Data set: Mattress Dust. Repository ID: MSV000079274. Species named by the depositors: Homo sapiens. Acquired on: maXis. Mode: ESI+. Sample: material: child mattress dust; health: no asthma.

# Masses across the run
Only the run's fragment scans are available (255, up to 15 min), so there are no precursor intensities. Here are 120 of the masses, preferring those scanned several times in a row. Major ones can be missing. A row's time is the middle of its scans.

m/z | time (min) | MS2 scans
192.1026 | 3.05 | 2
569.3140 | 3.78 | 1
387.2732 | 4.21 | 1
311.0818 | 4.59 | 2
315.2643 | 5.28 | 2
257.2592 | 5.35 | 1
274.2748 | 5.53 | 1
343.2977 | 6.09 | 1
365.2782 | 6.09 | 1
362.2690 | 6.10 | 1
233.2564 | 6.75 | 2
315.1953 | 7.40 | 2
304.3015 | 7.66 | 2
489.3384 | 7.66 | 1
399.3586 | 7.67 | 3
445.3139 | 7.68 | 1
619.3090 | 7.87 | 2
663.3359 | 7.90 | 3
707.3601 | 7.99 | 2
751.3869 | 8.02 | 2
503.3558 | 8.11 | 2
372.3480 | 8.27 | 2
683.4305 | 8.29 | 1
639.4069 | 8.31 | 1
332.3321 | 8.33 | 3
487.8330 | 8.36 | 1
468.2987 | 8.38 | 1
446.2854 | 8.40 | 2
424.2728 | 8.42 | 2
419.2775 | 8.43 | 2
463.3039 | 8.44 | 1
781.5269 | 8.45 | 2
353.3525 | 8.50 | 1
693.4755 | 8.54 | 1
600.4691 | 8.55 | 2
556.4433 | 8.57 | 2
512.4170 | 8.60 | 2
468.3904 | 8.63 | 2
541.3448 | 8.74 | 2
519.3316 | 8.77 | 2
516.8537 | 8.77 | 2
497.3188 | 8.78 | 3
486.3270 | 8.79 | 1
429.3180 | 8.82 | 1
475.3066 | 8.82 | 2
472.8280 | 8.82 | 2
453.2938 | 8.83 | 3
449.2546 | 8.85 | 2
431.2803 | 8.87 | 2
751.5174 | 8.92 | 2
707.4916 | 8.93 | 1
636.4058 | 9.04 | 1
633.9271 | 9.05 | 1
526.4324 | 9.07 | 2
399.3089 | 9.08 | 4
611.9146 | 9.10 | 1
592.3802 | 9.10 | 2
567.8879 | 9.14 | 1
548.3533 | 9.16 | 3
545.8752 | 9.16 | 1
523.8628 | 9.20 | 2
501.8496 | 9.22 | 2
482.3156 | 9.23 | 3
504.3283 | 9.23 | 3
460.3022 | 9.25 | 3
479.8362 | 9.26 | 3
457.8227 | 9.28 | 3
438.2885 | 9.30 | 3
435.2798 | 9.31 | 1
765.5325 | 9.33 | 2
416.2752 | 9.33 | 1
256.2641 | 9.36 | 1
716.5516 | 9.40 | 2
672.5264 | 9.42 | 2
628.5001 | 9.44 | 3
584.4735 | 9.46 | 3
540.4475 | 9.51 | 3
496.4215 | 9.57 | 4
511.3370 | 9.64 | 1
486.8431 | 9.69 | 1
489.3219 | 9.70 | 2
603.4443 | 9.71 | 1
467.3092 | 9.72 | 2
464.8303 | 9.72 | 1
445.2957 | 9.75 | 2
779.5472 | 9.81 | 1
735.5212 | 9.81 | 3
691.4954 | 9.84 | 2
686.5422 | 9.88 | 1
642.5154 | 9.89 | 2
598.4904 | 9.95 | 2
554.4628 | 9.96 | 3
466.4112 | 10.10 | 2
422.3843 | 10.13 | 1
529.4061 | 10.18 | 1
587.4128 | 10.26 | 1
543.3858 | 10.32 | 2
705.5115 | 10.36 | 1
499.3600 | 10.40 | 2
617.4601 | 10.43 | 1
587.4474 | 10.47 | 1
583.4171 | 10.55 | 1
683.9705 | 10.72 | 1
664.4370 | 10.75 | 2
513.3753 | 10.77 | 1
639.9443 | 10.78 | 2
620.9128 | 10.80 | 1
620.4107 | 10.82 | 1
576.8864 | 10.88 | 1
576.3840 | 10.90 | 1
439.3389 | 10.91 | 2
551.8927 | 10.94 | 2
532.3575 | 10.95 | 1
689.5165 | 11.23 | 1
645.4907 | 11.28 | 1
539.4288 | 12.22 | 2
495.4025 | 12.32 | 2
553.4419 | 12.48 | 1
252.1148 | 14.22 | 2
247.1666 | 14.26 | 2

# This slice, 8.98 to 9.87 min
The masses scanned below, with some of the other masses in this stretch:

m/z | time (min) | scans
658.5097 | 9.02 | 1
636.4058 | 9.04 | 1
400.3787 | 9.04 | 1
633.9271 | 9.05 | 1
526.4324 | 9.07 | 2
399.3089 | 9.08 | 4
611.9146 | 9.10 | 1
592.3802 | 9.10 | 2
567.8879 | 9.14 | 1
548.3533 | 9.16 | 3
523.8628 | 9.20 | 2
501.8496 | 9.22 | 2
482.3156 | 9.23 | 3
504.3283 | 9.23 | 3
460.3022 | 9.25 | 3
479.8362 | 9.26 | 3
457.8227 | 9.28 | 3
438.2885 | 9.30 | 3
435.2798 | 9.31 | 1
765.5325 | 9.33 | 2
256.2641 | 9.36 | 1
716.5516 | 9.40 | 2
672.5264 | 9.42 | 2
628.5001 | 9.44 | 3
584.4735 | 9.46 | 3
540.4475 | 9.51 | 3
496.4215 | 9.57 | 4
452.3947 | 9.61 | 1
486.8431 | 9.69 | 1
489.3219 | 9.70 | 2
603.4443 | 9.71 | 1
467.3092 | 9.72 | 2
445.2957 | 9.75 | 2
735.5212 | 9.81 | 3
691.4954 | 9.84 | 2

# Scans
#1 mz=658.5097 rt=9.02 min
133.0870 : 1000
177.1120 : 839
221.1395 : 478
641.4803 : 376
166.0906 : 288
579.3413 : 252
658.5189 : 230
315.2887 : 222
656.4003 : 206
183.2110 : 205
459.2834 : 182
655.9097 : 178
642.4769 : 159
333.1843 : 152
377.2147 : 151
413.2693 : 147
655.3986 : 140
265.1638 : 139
[M+NH4]+ of C33H68O11; a weak lead is C13-Alcohol-10-ethoxylate, CCCCCCCCCCCCCOCCOCCOCCOCCOCCOCCOCCOCCOCCOCCO or something close to it. Estimated probability 0.50.
Chance of each structure for C33H68O11 [M+NH4]+: C13-Alcohol-10-ethoxylate, CCCCCCCCCCCCCOCCOCCOCCOCCOCCOCCOCCOCCOCCOCCO (34%); not listed (66%)
Peaks: 642.4769 C32H68NO11+ (loss of CH4); 641.4803 C33H69O11+ (loss of NH3); 459.2834 C20H43O11+; 413.2693 C19H41O9+; 315.2887 C19H39O3+; 265.1638 C12H25O6+; 221.1395 C10H21O5+; 183.2110 C13H27+

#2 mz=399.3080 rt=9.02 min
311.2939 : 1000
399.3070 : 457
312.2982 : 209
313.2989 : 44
[M+Na]+ of C21H44O5; a weak lead is 2-[2-[2-(2-tridecan-7-yloxyethoxy)ethoxy]ethoxy]ethanol, CCCCCCC(CCCCCC)OCCOCCOCCOCCO or something close to it. Estimated probability 0.52. Likely class: Organooxygen compounds. Another ion of the same compound would help confirm this.
Peaks: 399.3070 precursor; 311.2939 C20H39O2+

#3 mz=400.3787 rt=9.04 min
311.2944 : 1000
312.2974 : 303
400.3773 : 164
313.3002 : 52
[M]+ of C24H50NO3; a weak lead is 2-hydroxyethyl-dimethyl-(2-octadecanoyloxyethyl)azanium, CCCCCCCCCCCCCCCCCC(=O)OCC[N+](C)(C)CCO or something close to it. Estimated probability 0.59.
Peaks: 400.3773 precursor; 311.2944 C20H39O2+ (loss of C4H11NO)

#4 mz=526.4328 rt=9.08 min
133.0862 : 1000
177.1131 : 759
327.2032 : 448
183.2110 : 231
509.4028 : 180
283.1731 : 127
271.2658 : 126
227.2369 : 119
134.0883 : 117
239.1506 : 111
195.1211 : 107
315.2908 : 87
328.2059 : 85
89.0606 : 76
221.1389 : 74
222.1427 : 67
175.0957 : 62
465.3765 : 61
C27H60NO8+; most likely C27H56O8 as [M+NH4]+. No structure assigned. Estimated probability 0.72. Likely class: Organooxygen compounds. A better scan would help confirm this.
Chance of each structure for C27H56O8 [M+NH4]+: CCCCCCCCCCCCCOCCOCCOCCOCCOCCOCCOCCO (13%); CC(C)CCCCCCCCCCOCCOCCOCCOCCOCCOCCOCCO (11%); not listed (76%)
Peaks: 509.4028 C27H57O8+ (loss of NH3); 465.3765 C25H53O7+ (loss of C2H7NO); 327.2032 C14H31O8+; 283.1731 C12H27O7+; 271.2658 C17H35O2+; 239.1506 C10H23O6+; 227.2369 C15H31O+; 195.1211 C8H19O5+; 183.2110 C13H27+; 175.0957 C8H15O4+

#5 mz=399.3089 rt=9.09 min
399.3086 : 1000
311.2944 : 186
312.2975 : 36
[M+Na]+ of C21H44O5; a weak lead is 2-[2-[2-(2-tridecan-7-yloxyethoxy)ethoxy]ethoxy]ethanol, CCCCCCC(CCCCCC)OCCOCCOCCOCCO or something close to it. Another ion of the same compound would help confirm this. Estimated probability 0.52.
Peaks: 399.3086 precursor; 311.2944 C20H39O2+

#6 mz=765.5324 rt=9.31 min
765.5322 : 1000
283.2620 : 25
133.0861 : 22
Tentative composition C38H78NaO13+. Another ion of the same compound would help confirm this. Estimated probability 0.72.
Peaks: 765.5322 precursor; 283.2620 C18H35O2+

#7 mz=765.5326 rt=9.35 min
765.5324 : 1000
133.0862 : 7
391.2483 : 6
Tentative composition C38H78NaO13+. Another ion of the same compound would help confirm this. Estimated probability 0.67.

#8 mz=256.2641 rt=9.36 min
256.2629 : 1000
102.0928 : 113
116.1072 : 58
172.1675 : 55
C16H34NO+; most likely C16H33NO as [M+H]+. No structure assigned. Estimated probability 0.76.
Peaks: 256.2629 precursor; 172.1675 C10H22NO+ (loss of C6H12); 116.1072 C6H14NO+; 102.0928 C5H12NO+

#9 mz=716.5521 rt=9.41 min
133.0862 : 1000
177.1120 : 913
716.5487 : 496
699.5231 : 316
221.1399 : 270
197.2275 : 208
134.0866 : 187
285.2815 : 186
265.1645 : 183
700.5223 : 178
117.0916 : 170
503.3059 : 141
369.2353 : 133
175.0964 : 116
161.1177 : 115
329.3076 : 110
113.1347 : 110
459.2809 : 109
C36H78NO12+; most likely C36H74O12 as [M+NH4]+. No structure assigned. Estimated probability 0.86. Likely class: Organooxygen compounds.
Chance of each structure for C36H74O12 [M+NH4]+: CCCCCCCCCCCCCCOCCOCCOCCOCCOCCOCCOCCOCCOCCOCCOCCO (43%); not listed (57%)
Peaks: 716.5487 precursor; 700.5223 C35H74NO12+ (loss of CH4); 699.5231 C36H75O12+ (loss of NH3); 503.3059 C22H47O12+; 459.2809 C20H43O11+; 285.2815 C18H37O2+; 265.1645 C12H25O6+; 221.1399 C10H21O5+; 197.2275 C14H29+; 175.0964 C8H15O4+; 161.1177 C8H17O3+; 117.0916 C6H13O2+

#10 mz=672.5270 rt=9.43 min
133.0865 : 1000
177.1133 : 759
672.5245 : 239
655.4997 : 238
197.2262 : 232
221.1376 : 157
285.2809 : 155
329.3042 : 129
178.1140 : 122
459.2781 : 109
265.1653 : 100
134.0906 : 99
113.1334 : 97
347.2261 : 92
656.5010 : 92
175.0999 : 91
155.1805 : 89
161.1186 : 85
[M+NH4]+ of C34H70O11; a weak lead is CCCCCCCCCCCCCCOCCOCCOCCOCCOCCOCCOCCOCCOCCOCCO or something close to it. Estimated probability 0.52. Likely class: Organooxygen compounds.
Peaks: 672.5245 precursor; 655.4997 C34H71O11+ (loss of NH3); 459.2781 C20H43O11+; 329.3042 C20H41O3+; 285.2809 C18H37O2+; 265.1653 C12H25O6+; 221.1376 C10H21O5+; 197.2262 C14H29+; 161.1186 C8H17O3+; 155.1805 C11H23+; 113.1334 C8H17+

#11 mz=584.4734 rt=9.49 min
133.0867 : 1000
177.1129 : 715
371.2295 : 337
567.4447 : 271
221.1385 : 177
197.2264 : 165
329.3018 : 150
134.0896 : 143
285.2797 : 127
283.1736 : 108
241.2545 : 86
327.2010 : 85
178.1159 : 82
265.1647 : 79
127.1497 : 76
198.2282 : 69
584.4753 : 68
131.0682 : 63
[M+NH4]+ of C30H62O9; a weak lead is CCCCCCCCCCCCCCOCCOCCOCCOCCOCCOCCOCCOCCO or something close to it. Estimated probability 0.52. Likely class: Organooxygen compounds.
Peaks: 584.4753 precursor; 567.4447 C30H63O9+ (loss of NH3); 371.2295 C16H35O9+; 327.2010 C14H31O8+; 285.2797 C18H37O2+; 283.1736 C12H27O7+; 265.1647 C12H25O6+; 241.2545 C16H33O+; 221.1385 C10H21O5+; 197.2264 C14H29+; 127.1497 C9H19+

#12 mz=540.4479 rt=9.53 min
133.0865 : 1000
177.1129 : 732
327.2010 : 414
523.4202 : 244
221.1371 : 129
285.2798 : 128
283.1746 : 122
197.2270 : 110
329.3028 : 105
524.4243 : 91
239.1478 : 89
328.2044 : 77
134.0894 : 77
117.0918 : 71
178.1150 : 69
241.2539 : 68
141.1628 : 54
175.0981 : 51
C28H62NO8+; most likely C28H58O8 as [M+NH4]+. No structure assigned. Estimated probability 0.85. Likely class: Organooxygen compounds. A better scan would help confirm this.
Chance of each structure for C28H58O8 [M+NH4]+: CCCCCCCCCCCCCCOCCOCCOCCOCCOCCOCCOCCO (36%); not listed (64%)
Peaks: 523.4202 C28H59O8+ (loss of NH3); 327.2010 C14H31O8+; 285.2798 C18H37O2+; 283.1746 C12H27O7+; 241.2539 C16H33O+; 239.1478 C10H23O6+; 197.2270 C14H29+; 175.0981 C8H15O4+; 141.1628 C10H21+; 117.0918 C6H13O2+

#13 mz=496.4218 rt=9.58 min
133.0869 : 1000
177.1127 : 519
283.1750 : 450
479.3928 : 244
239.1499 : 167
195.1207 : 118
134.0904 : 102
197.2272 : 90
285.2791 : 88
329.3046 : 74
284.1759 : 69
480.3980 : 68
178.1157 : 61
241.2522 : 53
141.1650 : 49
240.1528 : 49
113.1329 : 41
C26H58NO7+; most likely C26H54O7 as [M+NH4]+. No structure assigned. A better scan would help confirm this. Estimated probability 0.89.
Chance of each structure for C26H54O7 [M+NH4]+: 3,6,9,12,15,18-Hexaoxadotriacontan-1-ol, CCCCCCCCCCCCCCOCCOCCOCCOCCOCCOCCO (35%); CCCCCCCCCCCCC(C)OCCOCCOCCOCCOCCOCCO (in silico) (6%); not listed (59%)
Peaks: 479.3928 C26H55O7+ (loss of NH3); 283.1750 C12H27O7+; 241.2522 C16H33O+; 239.1499 C10H23O6+; 197.2272 C14H29+; 195.1207 C8H19O5+; 141.1650 C10H21+; 113.1329 C8H17+

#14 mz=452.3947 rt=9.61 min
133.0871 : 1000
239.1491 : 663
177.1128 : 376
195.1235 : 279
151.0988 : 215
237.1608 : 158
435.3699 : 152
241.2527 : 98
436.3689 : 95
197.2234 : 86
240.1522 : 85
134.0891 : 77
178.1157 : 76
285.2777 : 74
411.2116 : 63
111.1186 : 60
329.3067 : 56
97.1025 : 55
Tentative composition C24H54NO6+. Estimated probability 0.75. Likely class: Organooxygen compounds.
Peaks: 435.3699 C24H51O6+ (loss of NH3); 241.2527 C16H33O+; 239.1491 C10H23O6+; 195.1235 C8H19O5+; 111.1186 C8H15+; 97.1025 C7H13+

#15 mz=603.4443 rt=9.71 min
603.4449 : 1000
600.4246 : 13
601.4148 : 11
Tentative composition C31H64NaO9+. A better scan would help confirm this.

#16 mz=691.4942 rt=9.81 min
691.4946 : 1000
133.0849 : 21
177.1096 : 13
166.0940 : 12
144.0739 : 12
Tentative composition C35H72NaO11+. Another ion of the same compound would help confirm this.

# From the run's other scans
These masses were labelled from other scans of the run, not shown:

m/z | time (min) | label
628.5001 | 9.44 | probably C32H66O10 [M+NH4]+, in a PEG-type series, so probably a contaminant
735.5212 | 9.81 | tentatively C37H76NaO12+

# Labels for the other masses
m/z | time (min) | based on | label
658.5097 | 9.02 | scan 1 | tentatively C13-Alcohol-10-ethoxylate or an isomer, C33H68O11 [M+NH4]+, usually a lab contaminant
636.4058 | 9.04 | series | likely a PEG-type polymer or detergent, in a series 44.026 Da apart in neutral mass
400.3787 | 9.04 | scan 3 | tentatively 2-hydroxyethyl-dimethyl-(2-octadecanoyloxyethyl)azanium or an isomer, C24H50NO3 [M]+, usually a lab contaminant
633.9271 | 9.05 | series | likely a PEG-type polymer or detergent, in a series 44.026 Da apart in neutral mass
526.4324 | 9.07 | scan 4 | probably C27H56O8 [M+NH4]+
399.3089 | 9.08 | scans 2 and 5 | tentatively 2-[2-[2-(2-tridecan-7-yloxyethoxy)ethoxy]ethoxy]ethanol or an isomer, C21H44O5 [M+Na]+, usually a lab contaminant
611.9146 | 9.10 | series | likely a PEG-type polymer or detergent, in a series 44.026 Da apart in neutral mass
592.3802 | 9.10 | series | likely a PEG-type polymer or detergent, in a series 44.026 Da apart in neutral mass
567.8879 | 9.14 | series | likely a PEG-type polymer or detergent, in a series 44.026 Da apart in neutral mass
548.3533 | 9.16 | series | likely a PEG-type polymer or detergent, in a series 44.026 Da apart in neutral mass
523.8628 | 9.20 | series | likely a PEG-type polymer or detergent, in a series 44.026 Da apart in neutral mass
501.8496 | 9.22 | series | likely a PEG-type polymer or detergent, in a series 44.026 Da apart in neutral mass
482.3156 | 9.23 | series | likely a PEG-type polymer or detergent, in a series 44.026 Da apart in neutral mass
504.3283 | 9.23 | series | likely a PEG-type polymer or detergent, in a series 44.026 Da apart in neutral mass
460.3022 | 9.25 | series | likely a PEG-type polymer or detergent, in a series 44.026 Da apart in neutral mass
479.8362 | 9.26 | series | likely a PEG-type polymer or detergent, in a series 44.026 Da apart in neutral mass
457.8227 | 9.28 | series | likely a PEG-type polymer or detergent, in a series 44.026 Da apart in neutral mass
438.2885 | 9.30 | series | likely a PEG-type polymer or detergent, in a series 44.026 Da apart in neutral mass
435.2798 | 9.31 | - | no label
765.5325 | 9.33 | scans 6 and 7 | tentatively C38H78NaO13+
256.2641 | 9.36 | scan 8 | probably C16H33NO [M+H]+
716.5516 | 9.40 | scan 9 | probably C36H74O12 [M+NH4]+, in a PEG-type series, so probably a contaminant
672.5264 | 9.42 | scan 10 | tentatively CCCCCCCCCCCCCCOCCOCCOCCOCCOCCOCCOCCOCCOCCOCCO or an isomer, C34H70O11 [M+NH4]+, usually a lab contaminant
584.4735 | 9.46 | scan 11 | tentatively CCCCCCCCCCCCCCOCCOCCOCCOCCOCCOCCOCCOCCO or an isomer, C30H62O9 [M+NH4]+, usually a lab contaminant
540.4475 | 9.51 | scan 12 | probably C28H58O8 [M+NH4]+, in a PEG-type series, so probably a contaminant
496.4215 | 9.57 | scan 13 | probably C26H54O7 [M+NH4]+, in a PEG-type series, so probably a contaminant
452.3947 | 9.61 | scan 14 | tentatively C24H54NO6+, in a PEG-type series, so probably a contaminant
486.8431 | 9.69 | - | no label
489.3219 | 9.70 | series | likely a PEG-type polymer or detergent, in a series 44.026 Da apart in neutral mass
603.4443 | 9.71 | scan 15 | tentatively C31H64NaO9+
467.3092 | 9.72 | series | likely a PEG-type polymer or detergent, in a series 44.026 Da apart in neutral mass
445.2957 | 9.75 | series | likely a PEG-type polymer or detergent, in a series 44.026 Da apart in neutral mass
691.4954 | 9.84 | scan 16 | tentatively C35H72NaO11+